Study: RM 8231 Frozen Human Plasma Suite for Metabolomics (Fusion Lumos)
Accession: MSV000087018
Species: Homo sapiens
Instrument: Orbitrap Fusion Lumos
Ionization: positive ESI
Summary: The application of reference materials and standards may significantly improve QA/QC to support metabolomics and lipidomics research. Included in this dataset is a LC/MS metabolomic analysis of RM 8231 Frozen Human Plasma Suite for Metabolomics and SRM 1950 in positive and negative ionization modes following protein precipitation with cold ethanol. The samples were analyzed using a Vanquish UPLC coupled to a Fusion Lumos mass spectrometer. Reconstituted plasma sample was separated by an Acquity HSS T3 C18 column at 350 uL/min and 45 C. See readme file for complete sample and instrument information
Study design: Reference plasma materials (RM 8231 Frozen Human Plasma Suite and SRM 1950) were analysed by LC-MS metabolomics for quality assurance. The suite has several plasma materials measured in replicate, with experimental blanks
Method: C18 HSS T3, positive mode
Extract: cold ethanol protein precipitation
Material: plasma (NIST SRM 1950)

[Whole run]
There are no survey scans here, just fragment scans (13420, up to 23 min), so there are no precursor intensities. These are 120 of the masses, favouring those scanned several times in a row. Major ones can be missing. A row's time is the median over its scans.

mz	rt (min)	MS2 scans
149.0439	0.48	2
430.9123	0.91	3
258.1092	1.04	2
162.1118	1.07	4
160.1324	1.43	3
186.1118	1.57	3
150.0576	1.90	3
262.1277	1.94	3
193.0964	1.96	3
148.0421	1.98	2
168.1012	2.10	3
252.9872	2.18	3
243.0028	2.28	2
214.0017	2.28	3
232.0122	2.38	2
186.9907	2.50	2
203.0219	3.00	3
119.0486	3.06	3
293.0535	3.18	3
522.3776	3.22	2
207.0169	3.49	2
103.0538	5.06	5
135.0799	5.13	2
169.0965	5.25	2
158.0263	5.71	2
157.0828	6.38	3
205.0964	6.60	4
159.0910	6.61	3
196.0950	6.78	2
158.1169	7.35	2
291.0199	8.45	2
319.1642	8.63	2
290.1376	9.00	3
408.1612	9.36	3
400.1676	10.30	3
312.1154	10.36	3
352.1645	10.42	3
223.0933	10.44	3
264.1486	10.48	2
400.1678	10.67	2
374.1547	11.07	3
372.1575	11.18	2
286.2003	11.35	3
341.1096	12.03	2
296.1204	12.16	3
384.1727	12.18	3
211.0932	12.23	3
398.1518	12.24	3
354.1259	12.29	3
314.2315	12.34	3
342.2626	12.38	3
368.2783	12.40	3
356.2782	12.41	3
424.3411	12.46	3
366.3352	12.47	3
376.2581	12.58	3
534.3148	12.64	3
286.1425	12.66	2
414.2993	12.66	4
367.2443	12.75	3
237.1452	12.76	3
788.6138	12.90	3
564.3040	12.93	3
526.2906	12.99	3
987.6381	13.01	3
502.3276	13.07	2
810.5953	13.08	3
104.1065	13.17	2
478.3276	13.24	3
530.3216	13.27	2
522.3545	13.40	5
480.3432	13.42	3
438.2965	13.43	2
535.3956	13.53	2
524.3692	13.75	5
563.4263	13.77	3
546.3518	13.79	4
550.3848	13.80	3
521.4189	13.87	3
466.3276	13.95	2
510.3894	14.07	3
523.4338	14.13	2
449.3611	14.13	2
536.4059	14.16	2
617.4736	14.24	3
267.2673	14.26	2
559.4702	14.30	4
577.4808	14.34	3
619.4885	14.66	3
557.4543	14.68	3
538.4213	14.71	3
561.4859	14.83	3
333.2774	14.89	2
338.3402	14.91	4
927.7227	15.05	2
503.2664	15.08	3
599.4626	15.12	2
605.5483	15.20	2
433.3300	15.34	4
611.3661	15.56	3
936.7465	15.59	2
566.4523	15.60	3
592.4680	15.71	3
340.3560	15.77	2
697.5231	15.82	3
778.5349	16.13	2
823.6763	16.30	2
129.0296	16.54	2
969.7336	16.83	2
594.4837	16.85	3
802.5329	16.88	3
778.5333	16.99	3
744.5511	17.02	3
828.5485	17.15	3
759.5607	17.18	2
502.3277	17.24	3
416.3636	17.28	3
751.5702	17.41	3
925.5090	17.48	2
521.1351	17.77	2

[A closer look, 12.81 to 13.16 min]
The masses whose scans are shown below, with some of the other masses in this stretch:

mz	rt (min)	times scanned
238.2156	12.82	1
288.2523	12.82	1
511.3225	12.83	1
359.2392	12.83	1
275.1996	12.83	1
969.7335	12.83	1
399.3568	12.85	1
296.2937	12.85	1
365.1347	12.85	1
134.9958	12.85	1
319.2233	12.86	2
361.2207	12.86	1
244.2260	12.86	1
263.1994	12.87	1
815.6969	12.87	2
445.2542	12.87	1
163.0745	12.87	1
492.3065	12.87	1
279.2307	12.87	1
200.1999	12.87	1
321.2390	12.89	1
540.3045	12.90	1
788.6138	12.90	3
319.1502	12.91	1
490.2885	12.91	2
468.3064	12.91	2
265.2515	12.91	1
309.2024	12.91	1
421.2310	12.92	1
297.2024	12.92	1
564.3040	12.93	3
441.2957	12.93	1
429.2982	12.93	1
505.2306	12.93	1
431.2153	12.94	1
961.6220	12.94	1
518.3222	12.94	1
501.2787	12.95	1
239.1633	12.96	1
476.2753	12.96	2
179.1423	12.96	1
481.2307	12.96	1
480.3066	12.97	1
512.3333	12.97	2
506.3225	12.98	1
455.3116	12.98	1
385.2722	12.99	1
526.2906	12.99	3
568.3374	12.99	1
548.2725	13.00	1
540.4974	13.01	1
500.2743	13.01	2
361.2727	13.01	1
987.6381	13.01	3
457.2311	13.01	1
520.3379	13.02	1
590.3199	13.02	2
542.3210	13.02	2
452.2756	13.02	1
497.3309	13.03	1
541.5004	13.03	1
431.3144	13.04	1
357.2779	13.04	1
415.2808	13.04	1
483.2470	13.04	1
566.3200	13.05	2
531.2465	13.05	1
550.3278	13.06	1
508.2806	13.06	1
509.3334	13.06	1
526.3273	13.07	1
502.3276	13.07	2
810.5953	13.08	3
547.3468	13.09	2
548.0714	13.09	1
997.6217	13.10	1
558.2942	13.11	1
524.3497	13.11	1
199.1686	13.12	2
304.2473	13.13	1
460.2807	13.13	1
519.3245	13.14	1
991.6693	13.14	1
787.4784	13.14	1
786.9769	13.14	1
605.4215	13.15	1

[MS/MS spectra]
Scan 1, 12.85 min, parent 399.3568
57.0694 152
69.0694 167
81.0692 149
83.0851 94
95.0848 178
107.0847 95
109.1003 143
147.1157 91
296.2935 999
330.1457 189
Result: Ion C23H47N2O3+, likely [M+H]+ of C23H46N2O3; structure open. Likely class: Carboxylic acids and derivatives.
Fragment ions: 57.0694 C4H9+ | 69.0694 C5H9+ | 81.0692 C6H9+ | 83.0851 C6H11+ | 95.0848 C7H11+ | 107.0847 C8H11+ | 109.1003 C8H13+ | 147.1157 C11H15+ | 296.2935 C19H38NO+ (loss of C4H9NO2)
Possible structures for C23H46N2O3 [M+H]+ (probability): pendecamaine, CCCCCCCCCCCCCCCC(=O)NCCC[N+](C)(C)CC(=O)[O-] (0.46) | not listed (0.54)

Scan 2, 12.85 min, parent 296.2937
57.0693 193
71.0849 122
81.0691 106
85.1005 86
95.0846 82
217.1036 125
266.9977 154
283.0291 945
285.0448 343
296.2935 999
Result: Tentative composition C19H38NO+. The call may need more than this one scan. Some main peaks are unassigned, so the spectrum may be mixed.

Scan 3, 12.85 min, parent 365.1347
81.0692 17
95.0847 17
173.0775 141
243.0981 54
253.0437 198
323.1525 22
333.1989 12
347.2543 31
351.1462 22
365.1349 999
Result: Tentative composition C20H22NaO5+.

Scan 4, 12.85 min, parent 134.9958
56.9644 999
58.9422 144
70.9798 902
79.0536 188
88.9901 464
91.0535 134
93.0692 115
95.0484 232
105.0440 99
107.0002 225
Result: Probably not a sample metabolite as such: calcium adduct ion, CaC2H7O4+.

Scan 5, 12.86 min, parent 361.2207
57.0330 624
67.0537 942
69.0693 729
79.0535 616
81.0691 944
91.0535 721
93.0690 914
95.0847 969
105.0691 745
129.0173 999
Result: Tentative composition C18H33O7+. This ion alone may not settle the call.
Fragment ions: 57.0330 C3H5O+ | 67.0537 C5H7+ | 69.0693 C5H9+ | 79.0535 C6H7+ | 81.0691 C6H9+ | 91.0535 C7H7+ | 93.0690 C7H9+ | 95.0847 C7H11+ | 105.0691 C8H9+ | 129.0173 C5H5O4+

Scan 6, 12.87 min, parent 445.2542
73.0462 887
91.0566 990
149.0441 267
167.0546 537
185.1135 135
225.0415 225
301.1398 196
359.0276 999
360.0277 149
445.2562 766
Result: Reads as siloxane background ion.

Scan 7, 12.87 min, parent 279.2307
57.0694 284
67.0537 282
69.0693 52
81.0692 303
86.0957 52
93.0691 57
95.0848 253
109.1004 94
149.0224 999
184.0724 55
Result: Composition C18H31O2+; not identified further. Likely class: Fatty Acyls.
Fragment ions: 57.0694 C4H9+ | 67.0537 C5H7+ | 69.0693 C5H9+ | 81.0692 C6H9+ (loss of C12H22O2) | 93.0691 C7H9+ (loss of C11H22O2) | 95.0848 C7H11+ (loss of C11H20O2) | 109.1004 C8H13+ (loss of C10H18O2)

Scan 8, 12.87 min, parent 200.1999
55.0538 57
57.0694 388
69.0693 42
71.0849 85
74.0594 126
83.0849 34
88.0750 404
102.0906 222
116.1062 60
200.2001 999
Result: [M+H]+ of C12H25NO; probably Dodecanamide, CCCCCCCCCCCC(N)=O or a near isomer. Likely class: Fatty Acyls.
Fragment ions: 55.0538 C4H7+ (loss of C8H19NO) | 57.0694 C4H9+ (loss of C8H17NO) | 69.0693 C5H9+ (loss of C7H17NO) | 71.0849 C5H11+ (loss of C7H15NO) | 74.0594 C3H8NO+ (loss of C9H18) | 83.0849 C6H11+ (loss of C6H15NO) | 88.0750 C4H10NO+ (loss of C8H16) | 102.0906 C5H12NO+ (loss of C7H14) | 116.1062 C6H14NO+ (loss of C6H12) | 200.2001 precursor

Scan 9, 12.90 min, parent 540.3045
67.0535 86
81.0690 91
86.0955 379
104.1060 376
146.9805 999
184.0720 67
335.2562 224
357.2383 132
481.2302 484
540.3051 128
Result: Tentatively the lipid LPC 18:3 (C26H48NO7P, [M+Na]+).
Fragment ions: 67.0535 C5H7+ | 81.0690 C6H9+ | 86.0955 C5H12N+ | 104.1060 C5H14NO+ | 146.9805 C2H5NaO4P+ | 335.2562 C21H35O3+ | 481.2302 C23H39NaO7P+ (loss of C3H9N) | 540.3051 precursor

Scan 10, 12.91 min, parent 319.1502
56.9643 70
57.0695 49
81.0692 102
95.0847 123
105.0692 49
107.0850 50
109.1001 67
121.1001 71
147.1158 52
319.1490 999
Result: Ion C16H24NaO5+, likely [M+Na]+ of C16H24O5; structure open.
Fragment ions: 57.0695 C4H9+ | 81.0692 C6H9+ | 95.0847 C7H11+ | 105.0692 C8H9+ | 107.0850 C8H11+ | 109.1001 C8H13+ | 121.1001 C9H13+ (loss of C7H11NaO5) | 147.1158 C11H15+ (loss of C5H9NaO5) | 319.1490 precursor

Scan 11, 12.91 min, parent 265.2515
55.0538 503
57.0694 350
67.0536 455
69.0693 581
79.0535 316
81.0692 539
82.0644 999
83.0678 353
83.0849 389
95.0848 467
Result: Composition C18H33O+; not identified further.
Fragment ions: 55.0538 C4H7+ | 57.0694 C4H9+ | 67.0536 C5H7+ (loss of C13H26O) | 69.0693 C5H9+ (loss of C13H24O) | 79.0535 C6H7+ (loss of C12H26O) | 81.0692 C6H9+ (loss of C12H24O) | 83.0849 C6H11+ (loss of C12H22O) | 95.0848 C7H11+ (loss of C11H22O)

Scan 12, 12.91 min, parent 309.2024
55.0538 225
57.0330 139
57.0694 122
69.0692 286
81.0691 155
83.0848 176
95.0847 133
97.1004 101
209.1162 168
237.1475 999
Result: Ion C16H30NaO4+, likely [M+Na]+ of C16H30O4; structure open. A better scan would help confirm this.
Fragment ions: 55.0538 C4H7+ | 57.0330 C3H5O+ | 57.0694 C4H9+ | 69.0692 C5H9+ | 81.0691 C6H9+ | 83.0848 C6H11+ | 95.0847 C7H11+ | 97.1004 C7H13+

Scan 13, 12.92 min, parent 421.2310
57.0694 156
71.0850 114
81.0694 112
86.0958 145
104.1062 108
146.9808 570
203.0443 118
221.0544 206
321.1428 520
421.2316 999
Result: Low-mass fragments fit 104.1062 C5H14NO+, 86.0958 C5H12N+, 81.0694 C6H9+, 71.0850 C5H11+, 57.0694 C4H9+.

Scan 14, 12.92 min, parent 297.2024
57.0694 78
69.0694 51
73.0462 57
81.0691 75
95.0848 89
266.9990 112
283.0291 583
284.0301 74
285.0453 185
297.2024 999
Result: Ion C15H30NaO4+, likely [M+Na]+ of C15H30O4; structure open.

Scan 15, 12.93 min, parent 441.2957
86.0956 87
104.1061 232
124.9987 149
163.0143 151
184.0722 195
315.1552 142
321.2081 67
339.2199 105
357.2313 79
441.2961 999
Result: Low-mass fragments fit 104.1061 C5H14NO+, 86.0956 C5H12N+.

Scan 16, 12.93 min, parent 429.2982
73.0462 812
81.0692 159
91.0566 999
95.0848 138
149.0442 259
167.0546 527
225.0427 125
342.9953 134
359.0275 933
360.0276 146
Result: Reads as siloxane background ion.

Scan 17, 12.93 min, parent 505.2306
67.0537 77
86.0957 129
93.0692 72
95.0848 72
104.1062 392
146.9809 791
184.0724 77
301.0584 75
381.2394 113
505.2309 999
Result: Low-mass fragments fit 104.1062 C5H14NO+, 95.0848 C7H11+, 93.0692 C7H9+, 86.0957 C5H12N+, 67.0537 C5H7+.

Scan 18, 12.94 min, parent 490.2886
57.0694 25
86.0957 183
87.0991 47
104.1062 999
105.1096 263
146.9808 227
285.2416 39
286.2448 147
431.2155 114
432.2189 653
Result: Lipid LPC 14:0 (C22H46NO7P, [M+Na]+), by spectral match. Compound class: lysophosphatidylcholine.
Fragment ions: 57.0694 C4H9+ | 86.0957 C5H12N+ | 104.1062 C5H14NO+ | 146.9808 C2H5NaO4P+ | 431.2155 C19H37NaO7P+ (loss of C3H9N)

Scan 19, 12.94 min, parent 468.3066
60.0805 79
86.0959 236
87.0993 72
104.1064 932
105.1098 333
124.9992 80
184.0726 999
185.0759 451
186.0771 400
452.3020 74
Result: Comes out with scan 18, and together they fit one molecule, C22H46NO7P, as [M+Na]+ there and [M+H]+ here. [M+H]+ of LPC 14:0, C22H46NO7P (rule-based lipid annotation).
Fragment ions: 60.0805 C3H10N+ | 86.0959 C5H12N+ | 104.1064 C5H14NO+ | 124.9992 C2H6O4P+ | 184.0726 C5H15NO4P+

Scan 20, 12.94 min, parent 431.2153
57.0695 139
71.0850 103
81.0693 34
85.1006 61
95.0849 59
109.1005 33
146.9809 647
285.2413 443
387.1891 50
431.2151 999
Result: Tentative composition C19H37NaO7P+. Possibly formed in the source.
Fragment ions: 57.0695 C4H9+ | 71.0850 C5H11+ | 81.0693 C6H9+ | 85.1006 C6H13+ | 95.0849 C7H11+ | 109.1005 C8H13+ | 146.9809 C2H5NaO4P+ | 285.2413 C17H33O3+ (loss of C2H4NaO4P) | 431.2151 precursor

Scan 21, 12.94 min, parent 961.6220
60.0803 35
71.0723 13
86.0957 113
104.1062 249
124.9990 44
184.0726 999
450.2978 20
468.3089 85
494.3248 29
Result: Low-mass fragments fit 104.1062 C5H14NO+, 86.0957 C5H12N+.

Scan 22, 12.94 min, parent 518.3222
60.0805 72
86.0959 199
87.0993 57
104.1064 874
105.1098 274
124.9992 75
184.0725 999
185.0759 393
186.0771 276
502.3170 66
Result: Appears at about the same time as scan 9, and the two masses fit one molecule, C26H48NO7P, as [M+Na]+ there and [M+H]+ here. Fragments are those of a lysophosphatidylcholine. Mass fits LPC 18:3, C26H48NO7P, as [M+H]+. Double-bond position and branching are not determined.
Fragment ions: 60.0805 C3H10N+ | 86.0959 C5H12N+ | 104.1064 C5H14NO+ | 124.9992 C2H6O4P+ | 184.0725 C5H15NO4P+

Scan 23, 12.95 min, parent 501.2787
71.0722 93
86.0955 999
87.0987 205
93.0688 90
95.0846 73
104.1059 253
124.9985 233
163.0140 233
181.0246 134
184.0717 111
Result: Low-mass fragments fit 104.1059 C5H14NO+, 95.0846 C7H11+, 93.0688 C7H9+, 86.0955 C5H12N+.

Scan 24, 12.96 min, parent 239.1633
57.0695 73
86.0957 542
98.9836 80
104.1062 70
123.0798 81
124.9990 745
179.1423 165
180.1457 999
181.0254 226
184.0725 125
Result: Precursor loses C2H4O2 to 179.1423. Low-mass fragments fit 123.0798 C8H11O+, 104.1062 C5H14NO+, 86.0957 C5H12N+, 57.0695 C4H9+.

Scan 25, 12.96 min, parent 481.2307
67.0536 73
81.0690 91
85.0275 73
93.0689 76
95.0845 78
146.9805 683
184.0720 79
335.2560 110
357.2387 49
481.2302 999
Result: Tentative composition C23H39NaO7P+.
Fragment ions: 67.0536 C5H7+ | 81.0690 C6H9+ | 85.0275 C4H5O2+ | 93.0689 C7H9+ | 95.0845 C7H11+ | 146.9805 C2H5NaO4P+ | 335.2560 C21H35O3+ (loss of C2H4NaO4P) | 357.2387 C21H34NaO3+ (loss of C2H5O4P) | 481.2302 precursor
Possible structures for C23H39O7P [M+Na]+ (probability): CCC=CCC=CCC=CCCCCCCCC(=O)OCC(O)COP1(=O)OCCO1 (in silico) (0.10) | not listed (0.90)

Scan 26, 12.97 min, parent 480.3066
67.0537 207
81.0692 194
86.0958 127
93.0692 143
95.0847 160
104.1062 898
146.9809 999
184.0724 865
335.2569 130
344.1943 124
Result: Tentative composition C23H47NO7P+. This ion alone may not settle the call.
Fragment ions: 67.0537 C5H7+ | 81.0692 C6H9+ | 86.0958 C5H12N+ | 93.0692 C7H9+ | 95.0847 C7H11+ | 104.1062 C5H14NO+ | 184.0724 C5H15NO4P+ | 335.2569 C21H35O3+

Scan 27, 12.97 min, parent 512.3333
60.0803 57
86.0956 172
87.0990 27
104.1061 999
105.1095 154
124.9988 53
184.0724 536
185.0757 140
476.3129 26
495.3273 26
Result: Tentatively the lipid LPC 16:0;O (C24H50NO8P, [M+H]+).
Fragment ions: 60.0803 C3H10N+ | 86.0956 C5H12N+ | 104.1061 C5H14NO+ | 124.9988 C2H6O4P+ | 184.0724 C5H15NO4P+

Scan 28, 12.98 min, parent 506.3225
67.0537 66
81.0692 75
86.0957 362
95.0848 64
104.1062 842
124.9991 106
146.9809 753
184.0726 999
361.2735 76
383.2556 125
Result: Ion C25H49NO7P+, likely [M+H]+ of C25H48NO7P; structure open. Likely class: Glycerophospholipids.
Fragment ions: 67.0537 C5H7+ | 81.0692 C6H9+ | 86.0957 C5H12N+ | 95.0848 C7H11+ | 104.1062 C5H14NO+ | 124.9991 C2H6O4P+ | 184.0726 C5H15NO4P+ | 383.2556 C21H38NO3P+•

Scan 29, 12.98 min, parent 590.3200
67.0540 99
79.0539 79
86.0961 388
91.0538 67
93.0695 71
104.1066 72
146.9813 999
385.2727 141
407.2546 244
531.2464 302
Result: Tentatively the lipid LPC 22:6 (C30H50NO7P, [M+Na]+).
Fragment ions: 67.0540 C5H7+ | 79.0539 C6H7+ | 86.0961 C5H12N+ | 91.0538 C7H7+ | 93.0695 C7H9+ | 104.1066 C5H14NO+ | 146.9813 C2H5NaO4P+ | 407.2546 C27H35O3+ | 531.2464 C27H41NaO7P+ (loss of C3H9N)

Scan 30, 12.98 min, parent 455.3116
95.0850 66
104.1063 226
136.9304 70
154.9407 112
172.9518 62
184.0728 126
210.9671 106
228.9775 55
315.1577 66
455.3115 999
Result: Low-mass fragments fit 104.1063 C5H14NO+, 95.0850 C7H11+.

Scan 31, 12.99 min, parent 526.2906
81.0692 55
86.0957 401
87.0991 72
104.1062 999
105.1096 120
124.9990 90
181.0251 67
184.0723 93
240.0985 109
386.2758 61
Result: Ion C27H45NO7P+, likely [M+H]+ of C27H44NO7P; structure open. A better scan would help confirm this.
Fragment ions: 81.0692 C6H9+ | 86.0957 C5H12N+ | 104.1062 C5H14NO+ | 124.9990 C2H6O4P+ | 181.0251 C5H10O5P+ | 184.0723 C5H15NO4P+ | 240.0985 C8H19NO5P+

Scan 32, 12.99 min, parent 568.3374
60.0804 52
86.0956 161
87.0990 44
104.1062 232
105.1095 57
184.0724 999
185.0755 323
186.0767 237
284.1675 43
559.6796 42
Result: Appears at about the same time as scan 29, and the two masses fit one molecule, C30H50NO7P, as [M+Na]+ there and [M+H]+ here. LPC 22:6, C30H50NO7P, [M+H]+; lysophosphatidylcholine by its class-specific fragments. Double-bond position and branching are not determined.
Fragment ions: 60.0804 C3H10N+ | 86.0956 C5H12N+ | 104.1062 C5H14NO+ | 184.0724 C5H15NO4P+

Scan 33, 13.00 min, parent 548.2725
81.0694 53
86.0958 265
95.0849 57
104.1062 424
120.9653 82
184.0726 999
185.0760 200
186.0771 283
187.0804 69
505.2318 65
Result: Comes out with scan 31, and together they fit one molecule, C27H44NO7P, as [M+H]+ there and [M+Na]+ here. That would make the ion C27H44NNaO7P+.
Fragment ions: 81.0694 C6H9+ | 86.0958 C5H12N+ | 95.0849 C7H11+ | 104.1062 C5H14NO+

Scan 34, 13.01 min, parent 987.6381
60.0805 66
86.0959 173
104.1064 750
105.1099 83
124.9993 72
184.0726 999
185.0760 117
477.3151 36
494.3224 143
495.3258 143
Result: Tentative composition C48H97N2O14P2+. Likely class: Glycerophospholipids.
Fragment ions: 60.0805 C3H10N+ | 86.0959 C5H12N+ | 104.1064 C5H14NO+ | 124.9993 C2H6O4P+ | 184.0726 C5H15NO4P+

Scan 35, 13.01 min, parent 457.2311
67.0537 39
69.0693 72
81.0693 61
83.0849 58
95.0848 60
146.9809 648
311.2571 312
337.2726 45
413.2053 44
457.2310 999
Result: Candidate ion formulas, none certain: C21H39NaO7P+ 0.19. Low-mass fragments fit 95.0848 C7H11+, 83.0849 C6H11+, 81.0693 C6H9+, 69.0693 C5H9+, 67.0537 C5H7+.

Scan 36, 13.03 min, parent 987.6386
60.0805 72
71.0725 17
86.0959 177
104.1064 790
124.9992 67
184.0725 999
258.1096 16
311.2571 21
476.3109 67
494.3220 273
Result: Tentative composition C48H97N2O14P2+. Likely class: Glycerophospholipids.
Fragment ions: 60.0805 C3H10N+ | 86.0959 C5H12N+ | 104.1064 C5H14NO+ | 124.9992 C2H6O4P+ | 184.0725 C5H15NO4P+

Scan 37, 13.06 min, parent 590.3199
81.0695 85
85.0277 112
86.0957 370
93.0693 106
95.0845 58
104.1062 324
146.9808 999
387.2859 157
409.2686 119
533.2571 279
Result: Elutes with scan 32, and together they fit one molecule, C30H50NO7P, as [M+H]+ there and [M+Na]+ here. Tentatively the lipid LPC 22:6 (C30H50NO7P, [M+Na]+).
Fragment ions: 81.0695 C6H9+ | 85.0277 C4H5O2+ | 86.0957 C5H12N+ | 93.0693 C7H9+ | 95.0845 C7H11+ | 104.1062 C5H14NO+ | 146.9808 C2H5NaO4P+ | 387.2859 C25H39O3+

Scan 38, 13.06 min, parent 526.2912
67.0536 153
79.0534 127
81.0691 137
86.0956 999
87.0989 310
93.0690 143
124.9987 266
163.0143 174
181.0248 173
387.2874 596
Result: Ion C27H45NO7P+, likely [M+H]+ of C27H44NO7P; structure open. A better scan would help confirm this.
Fragment ions: 67.0536 C5H7+ | 79.0534 C6H7+ | 81.0691 C6H9+ | 86.0956 C5H12N+ | 93.0690 C7H9+ | 124.9987 C2H6O4P+ | 163.0143 C5H8O4P+ | 181.0248 C5H10O5P+ | 387.2874 C25H39O3+ (loss of C2H6NO4P)

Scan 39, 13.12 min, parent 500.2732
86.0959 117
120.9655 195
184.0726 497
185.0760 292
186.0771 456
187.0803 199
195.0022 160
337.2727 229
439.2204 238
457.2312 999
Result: Tentatively the lipid LPE 18:2 (C23H44NO7P, [M+Na]+).
Fragment ions: 86.0959 C5H12N+ | 195.0022 C3H9NaO6P+ | 439.2204 C21H37NaO6P+ (loss of C2H7NO) | 457.2312 C21H39NaO7P+ (loss of C2H5N)

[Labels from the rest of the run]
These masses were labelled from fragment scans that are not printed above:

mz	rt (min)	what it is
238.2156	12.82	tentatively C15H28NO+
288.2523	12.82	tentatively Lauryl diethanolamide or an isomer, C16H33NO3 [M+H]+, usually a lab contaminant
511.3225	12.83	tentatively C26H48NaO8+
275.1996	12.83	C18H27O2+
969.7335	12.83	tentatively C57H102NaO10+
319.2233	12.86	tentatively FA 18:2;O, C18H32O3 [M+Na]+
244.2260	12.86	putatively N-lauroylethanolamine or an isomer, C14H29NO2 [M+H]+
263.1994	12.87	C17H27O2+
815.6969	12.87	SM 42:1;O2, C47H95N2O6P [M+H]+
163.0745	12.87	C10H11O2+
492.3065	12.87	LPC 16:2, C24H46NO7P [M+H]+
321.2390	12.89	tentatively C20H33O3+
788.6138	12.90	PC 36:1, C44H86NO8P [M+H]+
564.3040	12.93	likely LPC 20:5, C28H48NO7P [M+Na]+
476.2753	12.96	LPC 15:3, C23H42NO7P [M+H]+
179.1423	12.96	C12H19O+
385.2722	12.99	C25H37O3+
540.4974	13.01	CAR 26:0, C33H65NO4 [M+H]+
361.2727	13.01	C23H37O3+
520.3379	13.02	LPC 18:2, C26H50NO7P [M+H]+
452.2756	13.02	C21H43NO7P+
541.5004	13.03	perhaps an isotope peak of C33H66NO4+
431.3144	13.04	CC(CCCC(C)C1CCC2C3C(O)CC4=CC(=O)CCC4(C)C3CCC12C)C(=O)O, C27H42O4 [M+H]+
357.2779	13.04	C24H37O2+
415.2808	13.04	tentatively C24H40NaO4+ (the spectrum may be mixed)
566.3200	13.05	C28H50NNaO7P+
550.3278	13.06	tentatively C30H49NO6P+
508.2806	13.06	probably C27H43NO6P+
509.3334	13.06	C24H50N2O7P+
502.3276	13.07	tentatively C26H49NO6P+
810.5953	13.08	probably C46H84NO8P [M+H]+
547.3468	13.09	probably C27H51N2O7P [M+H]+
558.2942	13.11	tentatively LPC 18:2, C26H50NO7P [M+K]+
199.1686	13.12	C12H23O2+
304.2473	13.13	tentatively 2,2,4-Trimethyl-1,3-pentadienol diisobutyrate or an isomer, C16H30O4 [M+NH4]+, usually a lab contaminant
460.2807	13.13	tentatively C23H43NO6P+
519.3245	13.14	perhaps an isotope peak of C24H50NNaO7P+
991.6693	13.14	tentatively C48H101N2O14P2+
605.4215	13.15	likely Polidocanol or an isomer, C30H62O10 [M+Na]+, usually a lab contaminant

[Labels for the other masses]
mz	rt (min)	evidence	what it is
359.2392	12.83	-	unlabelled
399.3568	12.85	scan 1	probably C23H46N2O3 [M+H]+
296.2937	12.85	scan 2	tentatively C19H38NO+ (the spectrum may be mixed)
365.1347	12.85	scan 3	tentatively C20H22NaO5+
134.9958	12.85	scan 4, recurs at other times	probably a calcium adduct ion (perhaps background, or a peak's tail)
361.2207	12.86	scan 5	tentatively C18H33O7+
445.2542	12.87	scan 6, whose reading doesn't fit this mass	unlabelled
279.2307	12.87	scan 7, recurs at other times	C18H31O2+ (perhaps background, or a peak's tail)
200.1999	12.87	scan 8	likely Dodecanamide or an isomer, C12H25NO [M+H]+, usually a lab contaminant
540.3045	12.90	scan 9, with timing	probably [M+Na]+ of the molecule that gives 518.3222 (LPC 18:3)
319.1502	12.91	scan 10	probably C16H24O5 [M+Na]+
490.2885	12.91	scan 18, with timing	probably [M+Na]+ of the molecule that gives 468.3064 (LPC 14:0)
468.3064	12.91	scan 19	LPC 14:0, C22H46NO7P [M+H]+
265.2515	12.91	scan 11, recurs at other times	C18H33O+ (perhaps background, or a peak's tail)
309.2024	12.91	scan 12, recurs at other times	probably C16H30O4 [M+Na]+ (perhaps background, or a peak's tail)
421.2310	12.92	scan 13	unlabelled
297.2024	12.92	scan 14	probably C15H30O4 [M+Na]+
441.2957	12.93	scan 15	unlabelled
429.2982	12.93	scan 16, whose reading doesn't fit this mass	unlabelled
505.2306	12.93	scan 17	unlabelled
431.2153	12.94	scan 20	tentatively C19H37NaO7P+
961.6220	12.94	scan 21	unlabelled
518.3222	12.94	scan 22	LPC 18:3, C26H48NO7P [M+H]+
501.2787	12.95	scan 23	unlabelled
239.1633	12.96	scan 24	unlabelled
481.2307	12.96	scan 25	tentatively C23H39NaO7P+
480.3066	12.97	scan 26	tentatively C23H47NO7P+
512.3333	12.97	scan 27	tentatively LPC 16:0;O, C24H50NO8P [M+H]+
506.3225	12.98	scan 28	probably C25H48NO7P [M+H]+
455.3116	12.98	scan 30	unlabelled
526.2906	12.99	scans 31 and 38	probably C27H44NO7P [M+H]+
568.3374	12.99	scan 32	LPC 22:6, C30H50NO7P [M+H]+
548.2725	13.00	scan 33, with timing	probably [M+Na]+ of the molecule that gives 526.2906 (C27H44NO7P)
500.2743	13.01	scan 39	tentatively LPE 18:2, C23H44NO7P [M+Na]+
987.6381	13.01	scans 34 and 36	tentatively C48H97N2O14P2+
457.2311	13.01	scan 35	unlabelled
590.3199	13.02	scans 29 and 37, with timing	probably [M+Na]+ of the molecule that gives 568.3374 (LPC 22:6)
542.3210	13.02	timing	probably [M+Na]+ of the molecule that gives 520.3379 (LPC 18:2)
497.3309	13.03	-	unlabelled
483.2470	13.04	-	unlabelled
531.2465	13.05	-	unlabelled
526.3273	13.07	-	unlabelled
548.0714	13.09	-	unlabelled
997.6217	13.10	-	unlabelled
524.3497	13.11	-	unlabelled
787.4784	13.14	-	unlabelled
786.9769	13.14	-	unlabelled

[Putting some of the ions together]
- At 12.91 min, 2 masses probably come from one molecule, LPC 14:0 (C22H46NO7P): 468.3064 [M+H]+ and 490.2885 [M+Na]+.
- At 12.94 min, 2 masses probably come from one molecule, LPC 18:3 (C26H48NO7P): 518.3222 [M+H]+ and 540.3045 [M+Na]+.
- At 12.99 min, 2 masses probably come from one molecule, C27H44NO7P: 526.2906 [M+H]+ and 548.2725 [M+Na]+.
- At 12.99 min, 2 masses probably come from one molecule, LPC 22:6 (C30H50NO7P): 568.3374 [M+H]+ and 590.3199 [M+Na]+.
- At 13.02 min, 2 masses probably come from one molecule, LPC 18:2 (C26H50NO7P): 520.3379 [M+H]+ and 542.3210 [M+Na]+.